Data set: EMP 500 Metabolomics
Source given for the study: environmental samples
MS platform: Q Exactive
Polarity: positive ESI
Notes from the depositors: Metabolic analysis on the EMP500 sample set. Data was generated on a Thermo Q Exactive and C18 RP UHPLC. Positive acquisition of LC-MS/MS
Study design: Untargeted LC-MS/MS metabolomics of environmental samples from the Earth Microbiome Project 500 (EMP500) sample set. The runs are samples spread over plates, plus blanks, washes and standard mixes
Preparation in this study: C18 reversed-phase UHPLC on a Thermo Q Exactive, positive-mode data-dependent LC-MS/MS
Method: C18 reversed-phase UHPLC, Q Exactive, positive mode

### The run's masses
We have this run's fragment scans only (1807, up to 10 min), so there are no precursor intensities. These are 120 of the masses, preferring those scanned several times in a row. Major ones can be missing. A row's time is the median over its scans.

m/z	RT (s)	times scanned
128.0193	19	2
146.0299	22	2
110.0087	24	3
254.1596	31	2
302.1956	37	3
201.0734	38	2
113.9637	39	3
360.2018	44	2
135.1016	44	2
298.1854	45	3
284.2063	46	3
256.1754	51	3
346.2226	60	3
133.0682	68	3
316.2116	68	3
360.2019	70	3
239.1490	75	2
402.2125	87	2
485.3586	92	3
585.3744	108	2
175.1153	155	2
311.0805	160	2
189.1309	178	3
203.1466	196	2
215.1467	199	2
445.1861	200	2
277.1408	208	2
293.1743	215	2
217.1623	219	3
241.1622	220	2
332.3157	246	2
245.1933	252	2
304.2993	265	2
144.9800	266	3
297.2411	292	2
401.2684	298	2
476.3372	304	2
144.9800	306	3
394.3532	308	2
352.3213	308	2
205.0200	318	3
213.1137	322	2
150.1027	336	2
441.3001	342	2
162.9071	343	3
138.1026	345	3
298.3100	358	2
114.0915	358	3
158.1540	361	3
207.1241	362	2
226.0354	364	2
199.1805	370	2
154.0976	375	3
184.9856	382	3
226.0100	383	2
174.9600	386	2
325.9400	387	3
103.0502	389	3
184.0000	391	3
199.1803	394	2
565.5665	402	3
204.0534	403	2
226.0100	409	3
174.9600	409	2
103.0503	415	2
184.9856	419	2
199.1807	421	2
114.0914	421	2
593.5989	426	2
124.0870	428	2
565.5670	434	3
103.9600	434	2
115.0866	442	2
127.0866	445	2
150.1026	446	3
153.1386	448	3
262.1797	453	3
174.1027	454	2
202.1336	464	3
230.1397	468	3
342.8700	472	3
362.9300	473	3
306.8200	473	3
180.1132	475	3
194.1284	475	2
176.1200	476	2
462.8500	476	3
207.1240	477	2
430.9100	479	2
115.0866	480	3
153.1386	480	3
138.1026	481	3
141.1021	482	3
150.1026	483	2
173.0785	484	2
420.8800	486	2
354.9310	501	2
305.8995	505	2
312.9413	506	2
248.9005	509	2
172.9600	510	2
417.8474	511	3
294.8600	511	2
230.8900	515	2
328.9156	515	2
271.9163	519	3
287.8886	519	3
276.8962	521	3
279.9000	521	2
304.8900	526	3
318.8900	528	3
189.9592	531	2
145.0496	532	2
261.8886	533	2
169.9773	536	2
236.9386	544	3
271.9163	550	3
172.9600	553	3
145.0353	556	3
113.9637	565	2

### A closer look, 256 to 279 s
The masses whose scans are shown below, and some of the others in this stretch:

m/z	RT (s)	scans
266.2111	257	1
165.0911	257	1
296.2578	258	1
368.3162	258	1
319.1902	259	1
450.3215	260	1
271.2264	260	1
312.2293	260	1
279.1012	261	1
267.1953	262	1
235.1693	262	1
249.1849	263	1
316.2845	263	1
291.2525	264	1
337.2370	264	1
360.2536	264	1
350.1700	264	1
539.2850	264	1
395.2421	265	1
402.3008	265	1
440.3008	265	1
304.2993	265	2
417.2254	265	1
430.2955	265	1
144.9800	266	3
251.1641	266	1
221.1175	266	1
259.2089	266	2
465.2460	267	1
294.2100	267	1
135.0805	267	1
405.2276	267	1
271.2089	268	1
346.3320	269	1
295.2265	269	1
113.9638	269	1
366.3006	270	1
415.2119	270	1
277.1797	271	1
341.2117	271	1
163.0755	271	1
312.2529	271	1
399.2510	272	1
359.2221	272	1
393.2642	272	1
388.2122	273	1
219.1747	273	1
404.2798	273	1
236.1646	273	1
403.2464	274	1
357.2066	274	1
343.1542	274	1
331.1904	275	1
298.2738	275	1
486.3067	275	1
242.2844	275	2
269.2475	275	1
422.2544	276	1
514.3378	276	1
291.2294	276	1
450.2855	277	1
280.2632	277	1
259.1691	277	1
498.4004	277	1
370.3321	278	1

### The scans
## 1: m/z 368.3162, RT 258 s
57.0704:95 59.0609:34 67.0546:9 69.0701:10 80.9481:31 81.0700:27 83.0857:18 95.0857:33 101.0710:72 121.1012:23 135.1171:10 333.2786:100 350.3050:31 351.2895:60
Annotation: The ion is C22H42NO3+. Confidence 1.00.
Peaks:
  351.2895 C22H39O3+ loss of NH3
  350.3050 C22H40NO2+ loss of H2O
  333.2786 C22H37O2+ loss of H2O + NH3
  135.1171 C10H15+
  121.1012 C9H13+
  95.0857 C7H11+
  83.0857 C6H11+
  81.0700 C6H9+
  69.0701 C5H9+
  67.0546 C5H7+
  57.0704 C4H9+

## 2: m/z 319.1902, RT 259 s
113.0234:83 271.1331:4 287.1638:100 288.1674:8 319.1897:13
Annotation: Likely formula C19H26O4 ([M+H]+, ion C19H27O4+). Confidence 0.80.
Ranked candidates for C19H26O4 [M+H]+:
  0.16 COC(=O)C=CC(=O)c1cc(C(C)(C)C)c(O)c(C(C)(C)C)c1 (in silico)
  0.84 something else
Peaks:
  319.1897 C19H27O4+ (precursor)
  287.1638 C18H23O3+ loss of CH4O
  271.1331 C17H19O3+
  113.0234 C5H5O3+

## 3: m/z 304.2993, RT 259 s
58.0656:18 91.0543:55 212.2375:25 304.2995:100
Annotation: [M]+ of C21H38N; probably Benzododecinium, CCCCCCCCCCCC[N+](C)(C)Cc1ccccc1 or a near isomer. Confidence 0.70. Class: Benzene and substituted derivatives.
Peaks:
  304.2995 C21H38N+ (precursor)
  212.2375 C14H30N+ loss of C7H8
  91.0543 C7H7+
  58.0656 C3H8N+

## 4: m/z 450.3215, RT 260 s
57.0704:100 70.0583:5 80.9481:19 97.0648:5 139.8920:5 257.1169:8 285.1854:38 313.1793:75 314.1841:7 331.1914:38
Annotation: Likely formula C26H40O5 ([M+NH4]+, ion C26H44NO5+). Much of the strong signal is not assigned to this ion.

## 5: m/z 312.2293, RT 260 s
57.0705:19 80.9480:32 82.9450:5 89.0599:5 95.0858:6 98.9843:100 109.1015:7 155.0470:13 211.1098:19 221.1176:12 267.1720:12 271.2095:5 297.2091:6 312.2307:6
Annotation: Likely formula C14H31O4P ([M+NH4]+, ion C14H35NO4P+). Confidence 0.72.
Peaks:
  312.2307 C14H35NO4P+ (precursor)
  267.1720 C12H28O4P+ loss of C2H7N
  211.1098 C8H20O4P+
  155.0470 C4H12O4P+
  109.1015 C8H13+
  98.9843 H4O4P+
  95.0858 C7H11+
  57.0705 C4H9+

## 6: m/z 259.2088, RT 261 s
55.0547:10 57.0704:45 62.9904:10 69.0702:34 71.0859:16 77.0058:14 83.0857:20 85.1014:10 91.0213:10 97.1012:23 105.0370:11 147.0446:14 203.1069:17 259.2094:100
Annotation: Tentative composition C15H31OS+. Confidence 0.59.
Peaks:
  259.2094 C15H31OS+ (precursor)
  105.0370 C4H9OS+
  97.1012 C7H13+
  91.0213 C3H7OS+
  85.1014 C6H13+
  83.0857 C6H11+
  77.0058 C2H5OS+
  71.0859 C5H11+
  69.0702 C5H9+
  62.9904 CH3OS+
  57.0704 C4H9+
  55.0547 C4H7+

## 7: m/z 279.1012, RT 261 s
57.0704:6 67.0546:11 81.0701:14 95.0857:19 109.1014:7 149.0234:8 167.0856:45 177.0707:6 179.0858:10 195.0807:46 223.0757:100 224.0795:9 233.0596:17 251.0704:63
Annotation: Likely formula C18H14O3 ([M+H]+, ion C18H15O3+). Confidence 0.82.
Ranked candidates:
  0.49 2-ethoxy-3-phenylnaphthalene-1,4-dione, CCOC1=C(c2ccccc2)C(=O)c2ccccc2C1=O as [M+H]+
  0.07 2-ethoxy-6-phenylnaphthalene-1,4-dione, CCOC1=CC(=O)c2cc(-c3ccccc3)ccc2C1=O as [M+H]+
  0.04 ethyl 2-[3-(2-hydroxyphenyl)prop-2-enoyl]benzoate, CCOC(=O)c1ccccc1C(=O)C=Cc1ccccc1O as [M+H-H2O]+
  0.03 CCOC1=C(c2ccccc2)C(=O)C(=O)c2ccccc21 as [M+H]+ (in silico)
  0.37 something else
Peaks:
  251.0704 C16H11O3+ loss of C2H4
  233.0596 C16H9O2+ loss of C2H6O
  223.0757 C15H11O2+ loss of C3H4O
  195.0807 C14H11O+ loss of C4H4O2
  179.0858 C14H11+
  177.0707 C14H9+
  167.0856 C13H11+
  149.0234 C8H5O3+
  81.0701 C6H9+
  67.0546 C5H7+

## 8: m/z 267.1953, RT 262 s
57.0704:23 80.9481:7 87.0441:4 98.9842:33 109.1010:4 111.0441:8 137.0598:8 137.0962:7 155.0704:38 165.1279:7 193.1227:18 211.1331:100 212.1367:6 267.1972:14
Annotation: Likely formula C16H26O3 ([M+H]+, ion C16H27O3+). Confidence 0.87.
Peaks:
  267.1972 C16H27O3+ (precursor)
  211.1331 C12H19O3+ loss of C4H8
  193.1227 C12H17O2+ loss of C4H10O
  165.1279 C11H17O+
  155.0704 C8H11O3+
  137.0962 C9H13O+
  137.0598 C8H9O2+
  111.0441 C6H7O2+
  109.1010 C8H13+
  87.0441 C4H7O2+
  57.0704 C4H9+

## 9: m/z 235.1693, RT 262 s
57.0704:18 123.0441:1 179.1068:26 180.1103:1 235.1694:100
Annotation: Likely 3,5-Ditert-butyl-4-hydroxybenzaldehyde, CC(C)(C)c1cc(C=O)cc(C(C)(C)C)c1O (C15H22O2, [M+H]+). Confidence 0.88.
Ranked candidates for C15H22O2 [M+H]+:
  0.88 3,5-Ditert-butyl-4-hydroxybenzaldehyde, CC(C)(C)c1cc(C=O)cc(C(C)(C)C)c1O
  0.06 3,5-Di-tert-butylsalicylaldehyde, CC(C)(C)c1cc(C=O)c(O)c(C(C)(C)C)c1
  0.06 something else
Peaks:
  235.1694 C15H23O2+ (precursor)
  179.1068 C11H15O2+ (piece *c1cc(C=O)cc(C(C)(C)C)c1O)
  123.0441 C7H7O2+
  57.0704 C4H9+ (piece *C(C)(C)C)

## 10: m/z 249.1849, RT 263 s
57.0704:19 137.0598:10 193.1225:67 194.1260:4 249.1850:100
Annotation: Comes out with scan 8, and together they fit one molecule, C16H26O3, as [M+H]+ there and [M+H-H2O]+ here. From this scan alone: Likely 3',5'-Bis(tert-butyl)-4'-hydroxyacetophenone, CC(=O)c1cc(C(C)(C)C)c(O)c(C(C)(C)C)c1 (C16H24O2, [M+H]+). Confidence 0.76.
Ranked candidates for C16H24O2 [M+H]+:
  0.76 3',5'-Bis(tert-butyl)-4'-hydroxyacetophenone, CC(=O)c1cc(C(C)(C)C)c(O)c(C(C)(C)C)c1
  0.03 1-(3,5-ditert-butyl-2-hydroxyphenyl)ethanone, CC(=O)c1cc(C(C)(C)C)cc(C(C)(C)C)c1O
  0.03 7-tert-butyl-2,2,8-trimethyl-3,4-dihydrochromen-6-ol, Cc1c2c(cc(O)c1C(C)(C)C)CCC(C)(C)O2
  0.18 something else
Peaks:
  249.1850 C16H25O2+ (precursor)
  193.1225 C12H17O2+ (piece *c1cc(C(C)=O)cc(C(C)(C)C)c1O)
  137.0598 C8H9O2+
  57.0704 C4H9+ (piece *C(C)(C)C)

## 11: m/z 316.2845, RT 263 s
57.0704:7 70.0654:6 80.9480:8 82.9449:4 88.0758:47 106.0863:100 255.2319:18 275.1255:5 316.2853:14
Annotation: [M+H]+ of C18H37NO3; probably N,N-bis(2-hydroxyethyl)tetradecanamide, CCCCCCCCCCCCCC(=O)N(CCO)CCO or a near isomer. Confidence 0.72.
Peaks:
  316.2853 C18H38NO3+ (precursor)
  255.2319 C16H31O2+ loss of C2H7NO
  106.0863 C4H12NO2+
  88.0758 C4H10NO+
  70.0654 C4H8N+
  57.0704 C4H9+

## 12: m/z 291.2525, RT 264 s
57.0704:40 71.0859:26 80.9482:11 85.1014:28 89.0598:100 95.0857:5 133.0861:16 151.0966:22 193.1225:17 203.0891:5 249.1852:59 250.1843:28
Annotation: Tentatively 2-[2-(2-decoxyethoxy)ethoxy]ethanol, CCCCCCCCCCOCCOCCOCCO or a related isomer (C16H34O4, [M+H]+). Confidence 0.64. Class: Organooxygen compounds.
Peaks:
  151.0966 C6H15O4+
  95.0857 C7H11+
  85.1014 C6H13+
  71.0859 C5H11+
  57.0704 C4H9+

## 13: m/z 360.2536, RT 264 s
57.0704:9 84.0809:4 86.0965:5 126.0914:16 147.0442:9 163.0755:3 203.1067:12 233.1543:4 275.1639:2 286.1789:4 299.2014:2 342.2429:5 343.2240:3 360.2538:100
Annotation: Likely formula C22H33NO3 ([M+H]+, ion C22H34NO3+). Confidence 0.88.
Ranked candidates for C22H33NO3 [M+H]+:
  0.14 CC(C)(C)c1cc(C=CC(=O)ON2CCCCC2)cc(C(C)(C)C)c1O
  0.86 something else
Peaks:
  360.2538 C22H34NO3+ (precursor)
  342.2429 C22H32NO2+ loss of H2O
  299.2014 C20H27O2+ loss of C2H7NO
  275.1639 C17H23O3+ loss of C5H11N
  233.1543 C15H21O2+
  203.1067 C13H15O2+
  163.0755 C10H11O2+
  147.0442 C9H7O2+
  126.0914 C7H12NO+
  86.0965 C5H12N+
  84.0809 C5H10N+
  57.0704 C4H9+

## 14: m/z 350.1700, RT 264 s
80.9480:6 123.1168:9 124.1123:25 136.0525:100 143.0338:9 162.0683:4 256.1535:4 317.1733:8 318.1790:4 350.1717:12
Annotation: Small ions: 124.1123 C8H14N+, 123.1168 C9H15+. Ranked ion formulas (unconfirmed): C17H24N3O5+ 0.09.

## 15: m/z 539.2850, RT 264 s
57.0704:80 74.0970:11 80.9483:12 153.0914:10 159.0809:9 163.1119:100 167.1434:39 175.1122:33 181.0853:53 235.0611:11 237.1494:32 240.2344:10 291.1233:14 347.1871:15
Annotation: Small ions: 167.1434 C11H19O+, 74.0970 C4H12N+, 57.0704 C4H9+.

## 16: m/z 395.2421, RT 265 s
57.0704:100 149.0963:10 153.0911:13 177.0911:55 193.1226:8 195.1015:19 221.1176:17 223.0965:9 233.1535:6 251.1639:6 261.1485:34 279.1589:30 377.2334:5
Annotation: Formula only (level 4): ion C22H35O6+; adduct uncertain.
Peaks:
  377.2334 C22H33O5+ loss of H2O
  279.1589 C16H23O4+
  261.1485 C16H21O3+
  251.1639 C15H23O3+
  233.1535 C15H21O2+
  223.0965 C12H15O4+
  221.1176 C13H17O3+
  195.1015 C11H15O3+
  193.1226 C12H17O2+
  177.0911 C11H13O2+
  153.0911 C9H13O2+
  149.0963 C10H13O+
  57.0704 C4H9+

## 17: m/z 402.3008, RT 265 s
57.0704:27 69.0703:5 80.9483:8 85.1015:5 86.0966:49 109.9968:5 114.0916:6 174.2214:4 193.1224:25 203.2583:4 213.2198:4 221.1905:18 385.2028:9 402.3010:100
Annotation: Tentative composition C25H40NO3+. Confidence 0.64.
Peaks:
  402.3010 C25H40NO3+ (precursor)
  221.1905 C15H25O+
  193.1224 C12H17O2+
  114.0916 C6H12NO+
  86.0966 C5H12N+
  85.1015 C6H13+
  69.0703 C5H9+
  57.0704 C4H9+

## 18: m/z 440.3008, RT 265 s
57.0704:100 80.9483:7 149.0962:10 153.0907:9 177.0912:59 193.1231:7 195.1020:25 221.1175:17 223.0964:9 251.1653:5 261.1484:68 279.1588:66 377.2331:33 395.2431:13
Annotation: Likely formula C24H38O6 ([M+NH4]+, ion C24H42NO6+). Confidence 0.89.
Peaks:
  395.2431 C22H35O6+ loss of C2H7N
  377.2331 C22H33O5+
  279.1588 C16H23O4+
  251.1653 C15H23O3+
  223.0964 C12H15O4+
  221.1175 C13H17O3+
  195.1020 C11H15O3+
  193.1231 C12H17O2+
  177.0912 C11H13O2+
  153.0907 C9H13O2+
  149.0962 C10H13O+
  57.0704 C4H9+

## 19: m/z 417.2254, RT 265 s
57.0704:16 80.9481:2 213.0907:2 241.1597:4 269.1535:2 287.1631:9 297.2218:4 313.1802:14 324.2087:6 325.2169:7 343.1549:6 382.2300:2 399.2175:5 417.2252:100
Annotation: Ranked ion formulas (unconfirmed): C24H33O6+ 0.79. If C24H33O6+: peaks explained: 399.2175 C24H31O5+, 343.1549 C20H23O5+, 325.2169 C22H29O2+, 313.1802 C20H25O3+, 297.2218 C21H29O+, 287.1631 C18H23O3+, 269.1535 C18H21O2+, 241.1597 C17H21O+, 213.0907 C14H13O2+, 57.0704 C4H9+.

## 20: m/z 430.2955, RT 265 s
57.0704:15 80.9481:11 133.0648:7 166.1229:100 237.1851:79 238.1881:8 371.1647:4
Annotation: Tentative composition C26H40NO4+. This ion alone may not settle the call. Confidence 0.80.
Peaks:
  237.1851 C15H25O2+
  166.1229 C10H16NO+
  133.0648 C9H9O+
  57.0704 C4H9+

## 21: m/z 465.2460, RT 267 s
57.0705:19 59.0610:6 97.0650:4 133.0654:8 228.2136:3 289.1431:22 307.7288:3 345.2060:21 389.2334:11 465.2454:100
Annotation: Small ions: 97.0650 C6H9O+, 59.0610 C2H7N2+, 57.0705 C4H9+.

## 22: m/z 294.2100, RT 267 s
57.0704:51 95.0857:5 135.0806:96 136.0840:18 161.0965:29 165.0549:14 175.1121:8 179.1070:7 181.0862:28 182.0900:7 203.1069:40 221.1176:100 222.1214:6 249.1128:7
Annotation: Small ions: 57.0704 C4H9+.

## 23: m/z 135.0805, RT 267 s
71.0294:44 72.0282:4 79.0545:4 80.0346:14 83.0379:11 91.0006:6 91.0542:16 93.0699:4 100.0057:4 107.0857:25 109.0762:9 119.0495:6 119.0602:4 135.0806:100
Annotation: Likely formula C9H10O ([M+H]+, ion C9H11O+).

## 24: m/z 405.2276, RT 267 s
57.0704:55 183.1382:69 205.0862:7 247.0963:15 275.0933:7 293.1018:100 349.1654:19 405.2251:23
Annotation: Tentative composition C23H33O6+. This ion alone may not settle the call. Confidence 0.57.
Peaks:
  405.2251 C23H33O6+ (precursor)
  349.1654 C19H25O6+ loss of C4H8
  293.1018 C15H17O6+
  275.0933 C15H15O5+
  247.0963 C14H15O4+
  205.0862 C12H13O3+
  183.1382 C11H19O2+
  57.0704 C4H9+

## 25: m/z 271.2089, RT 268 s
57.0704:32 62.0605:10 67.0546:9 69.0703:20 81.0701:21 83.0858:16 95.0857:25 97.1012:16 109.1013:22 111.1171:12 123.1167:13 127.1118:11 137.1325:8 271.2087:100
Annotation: Small ions: 137.1325 C10H17+, 123.1167 C9H15+, 111.1171 C8H15+, 109.1013 C8H13+, 97.1012 C7H13+, 95.0857 C7H11+, 83.0858 C6H11+, 81.0701 C6H9+, 69.0703 C5H9+, 67.0546 C5H7+, 62.0605 C2H8NO+, 57.0704 C4H9+.

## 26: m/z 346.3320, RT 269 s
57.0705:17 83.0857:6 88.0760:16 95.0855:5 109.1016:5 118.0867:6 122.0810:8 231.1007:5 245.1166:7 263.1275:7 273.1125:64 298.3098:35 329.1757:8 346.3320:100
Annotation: Tentative composition C20H44NO3+.

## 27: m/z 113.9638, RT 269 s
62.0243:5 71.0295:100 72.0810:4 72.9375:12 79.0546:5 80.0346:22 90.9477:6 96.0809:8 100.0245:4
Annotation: No annotation.

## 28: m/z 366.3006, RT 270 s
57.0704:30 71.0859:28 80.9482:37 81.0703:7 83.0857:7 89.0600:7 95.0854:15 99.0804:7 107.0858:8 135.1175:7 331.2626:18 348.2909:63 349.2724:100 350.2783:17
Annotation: The ion is C22H40NO3+. Confidence 0.99.
Peaks:
  349.2724 C22H37O3+ loss of NH3
  348.2909 C22H38NO2+ loss of H2O
  331.2626 C22H35O2+ loss of H2O + NH3
  135.1175 C10H15+
  107.0858 C8H11+
  99.0804 C6H11O+
  95.0854 C7H11+
  83.0857 C6H11+
  81.0703 C6H9+
  71.0859 C5H11+
  57.0704 C4H9+

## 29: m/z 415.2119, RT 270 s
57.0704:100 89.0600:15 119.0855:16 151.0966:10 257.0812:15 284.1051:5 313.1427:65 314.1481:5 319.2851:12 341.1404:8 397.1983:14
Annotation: The ion is C24H31O6+. Confidence 0.93.
Peaks:
  341.1404 C20H21O5+ loss of C4H10O
  313.1427 C19H21O4+
  257.0812 C15H13O4+
  151.0966 C6H15O4+
  119.0855 C9H11+
  57.0704 C4H9+

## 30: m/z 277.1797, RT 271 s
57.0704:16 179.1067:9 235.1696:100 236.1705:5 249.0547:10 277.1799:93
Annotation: Likely formula C17H24O3 ([M+H]+, ion C17H25O3+). Confidence 0.72.
Ranked candidates for C17H24O3 [M+H]+:
  0.37 (2,6-ditert-butyl-4-formylphenyl) acetate, CC(=O)Oc1c(C(C)(C)C)cc(C=O)cc1C(C)(C)C
  0.05 (3,6-ditert-butyl-2-formylphenyl) acetate, CC(=O)Oc1c(C(C)(C)C)ccc(C(C)(C)C)c1C=O
  0.04 (2,4-ditert-butyl-6-formylphenyl) acetate, CC(=O)Oc1c(C=O)cc(C(C)(C)C)cc1C(C)(C)C
  0.54 something else
Peaks:
  277.1799 C17H25O3+ (precursor)
  235.1696 C15H23O2+ loss of C2H2O
  179.1067 C11H15O2+ loss of C6H10O
  57.0704 C4H9+

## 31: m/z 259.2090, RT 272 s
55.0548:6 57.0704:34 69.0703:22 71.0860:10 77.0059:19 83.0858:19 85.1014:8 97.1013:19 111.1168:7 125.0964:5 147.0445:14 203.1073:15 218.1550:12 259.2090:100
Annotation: Tentative composition C15H31OS+. Confidence 0.59.
Peaks:
  259.2090 C15H31OS+ (precursor)
  125.0964 C8H13O+
  111.1168 C8H15+
  97.1013 C7H13+
  85.1014 C6H13+
  83.0858 C6H11+
  77.0059 C2H5OS+
  71.0860 C5H11+
  69.0703 C5H9+
  57.0704 C4H9+
  55.0548 C4H7+

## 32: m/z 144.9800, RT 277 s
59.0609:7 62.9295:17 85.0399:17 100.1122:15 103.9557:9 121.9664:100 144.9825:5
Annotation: No annotation.

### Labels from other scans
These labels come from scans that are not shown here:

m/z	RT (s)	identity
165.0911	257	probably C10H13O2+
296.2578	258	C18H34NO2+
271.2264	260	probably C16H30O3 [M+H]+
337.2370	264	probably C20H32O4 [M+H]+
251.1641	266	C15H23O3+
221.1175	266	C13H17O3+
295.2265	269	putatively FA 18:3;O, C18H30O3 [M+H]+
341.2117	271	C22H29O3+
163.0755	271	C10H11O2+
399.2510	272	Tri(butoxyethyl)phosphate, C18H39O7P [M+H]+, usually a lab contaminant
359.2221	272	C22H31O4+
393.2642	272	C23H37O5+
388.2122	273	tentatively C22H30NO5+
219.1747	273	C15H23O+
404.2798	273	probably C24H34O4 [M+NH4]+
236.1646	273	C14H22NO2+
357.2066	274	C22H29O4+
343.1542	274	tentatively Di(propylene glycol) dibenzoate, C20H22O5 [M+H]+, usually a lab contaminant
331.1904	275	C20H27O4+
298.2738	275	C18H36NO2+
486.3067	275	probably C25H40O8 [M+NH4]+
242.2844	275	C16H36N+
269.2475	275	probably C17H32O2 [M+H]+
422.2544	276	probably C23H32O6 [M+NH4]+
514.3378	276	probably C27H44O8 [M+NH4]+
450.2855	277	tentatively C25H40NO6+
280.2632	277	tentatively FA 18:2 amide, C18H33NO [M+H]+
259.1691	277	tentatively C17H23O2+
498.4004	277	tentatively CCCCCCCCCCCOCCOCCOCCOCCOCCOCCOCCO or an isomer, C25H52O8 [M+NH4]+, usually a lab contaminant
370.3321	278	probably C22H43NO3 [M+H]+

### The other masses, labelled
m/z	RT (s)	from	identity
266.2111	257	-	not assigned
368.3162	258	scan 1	C22H42NO3+
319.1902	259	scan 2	probably C19H26O4 [M+H]+
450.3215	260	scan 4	probably C26H40O5 [M+NH4]+ (the spectrum may be mixed)
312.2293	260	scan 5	probably C14H31O4P [M+NH4]+
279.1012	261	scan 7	probably C18H14O3 [M+H]+
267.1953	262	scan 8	probably C16H26O3 [M+H]+
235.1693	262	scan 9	likely 3,5-Ditert-butyl-4-hydroxybenzaldehyde, C15H22O2 [M+H]+, usually a lab contaminant
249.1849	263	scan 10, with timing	likely 3',5'-Bis(tert-butyl)-4'-hydroxyacetophenone, C16H24O2 [M+H]+, usually a lab contaminant, though it may just be [M+H-H2O]+ of the molecule that gives 267.1953 (C16H26O3)
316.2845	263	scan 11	likely N,N-bis(2-hydroxyethyl)tetradecanamide or an isomer, C18H37NO3 [M+H]+, usually a lab contaminant
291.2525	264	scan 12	tentatively 2-[2-(2-decoxyethoxy)ethoxy]ethanol or an isomer, C16H34O4 [M+H]+, usually a lab contaminant
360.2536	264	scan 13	probably C22H33NO3 [M+H]+
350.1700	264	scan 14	not assigned
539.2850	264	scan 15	not assigned
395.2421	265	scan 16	C22H35O6+
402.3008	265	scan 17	tentatively C25H40NO3+
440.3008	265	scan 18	probably C24H38O6 [M+NH4]+
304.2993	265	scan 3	likely Benzododecinium or an isomer, C21H38N [M]+, usually a lab contaminant
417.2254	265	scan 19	not assigned
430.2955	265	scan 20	tentatively C26H40NO4+
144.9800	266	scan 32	not assigned
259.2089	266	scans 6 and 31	tentatively C15H31OS+
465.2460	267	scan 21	not assigned
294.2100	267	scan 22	not assigned
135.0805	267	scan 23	probably C9H10O [M+H]+
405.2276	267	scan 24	tentatively C23H33O6+
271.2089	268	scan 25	not assigned
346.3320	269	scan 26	tentatively C20H44NO3+
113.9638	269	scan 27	not assigned
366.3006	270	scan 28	C22H40NO3+
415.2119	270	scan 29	C24H31O6+
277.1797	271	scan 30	probably C17H24O3 [M+H]+
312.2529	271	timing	probably [M+NH4]+ of the molecule that gives 295.2265 (putatively FA 18:3;O)
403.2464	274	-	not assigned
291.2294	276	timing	probably [M+Na]+ of the molecule that gives 269.2475 (C17H32O2)

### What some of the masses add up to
- At 269 s, 2 masses probably come from one molecule, putatively FA 18:3;O (C18H30O3): 295.2265 [M+H]+ and 312.2529 [M+NH4]+.
- At 275 s, 2 masses probably come from one molecule, C17H32O2: 269.2475 [M+H]+ and 291.2294 [M+Na]+.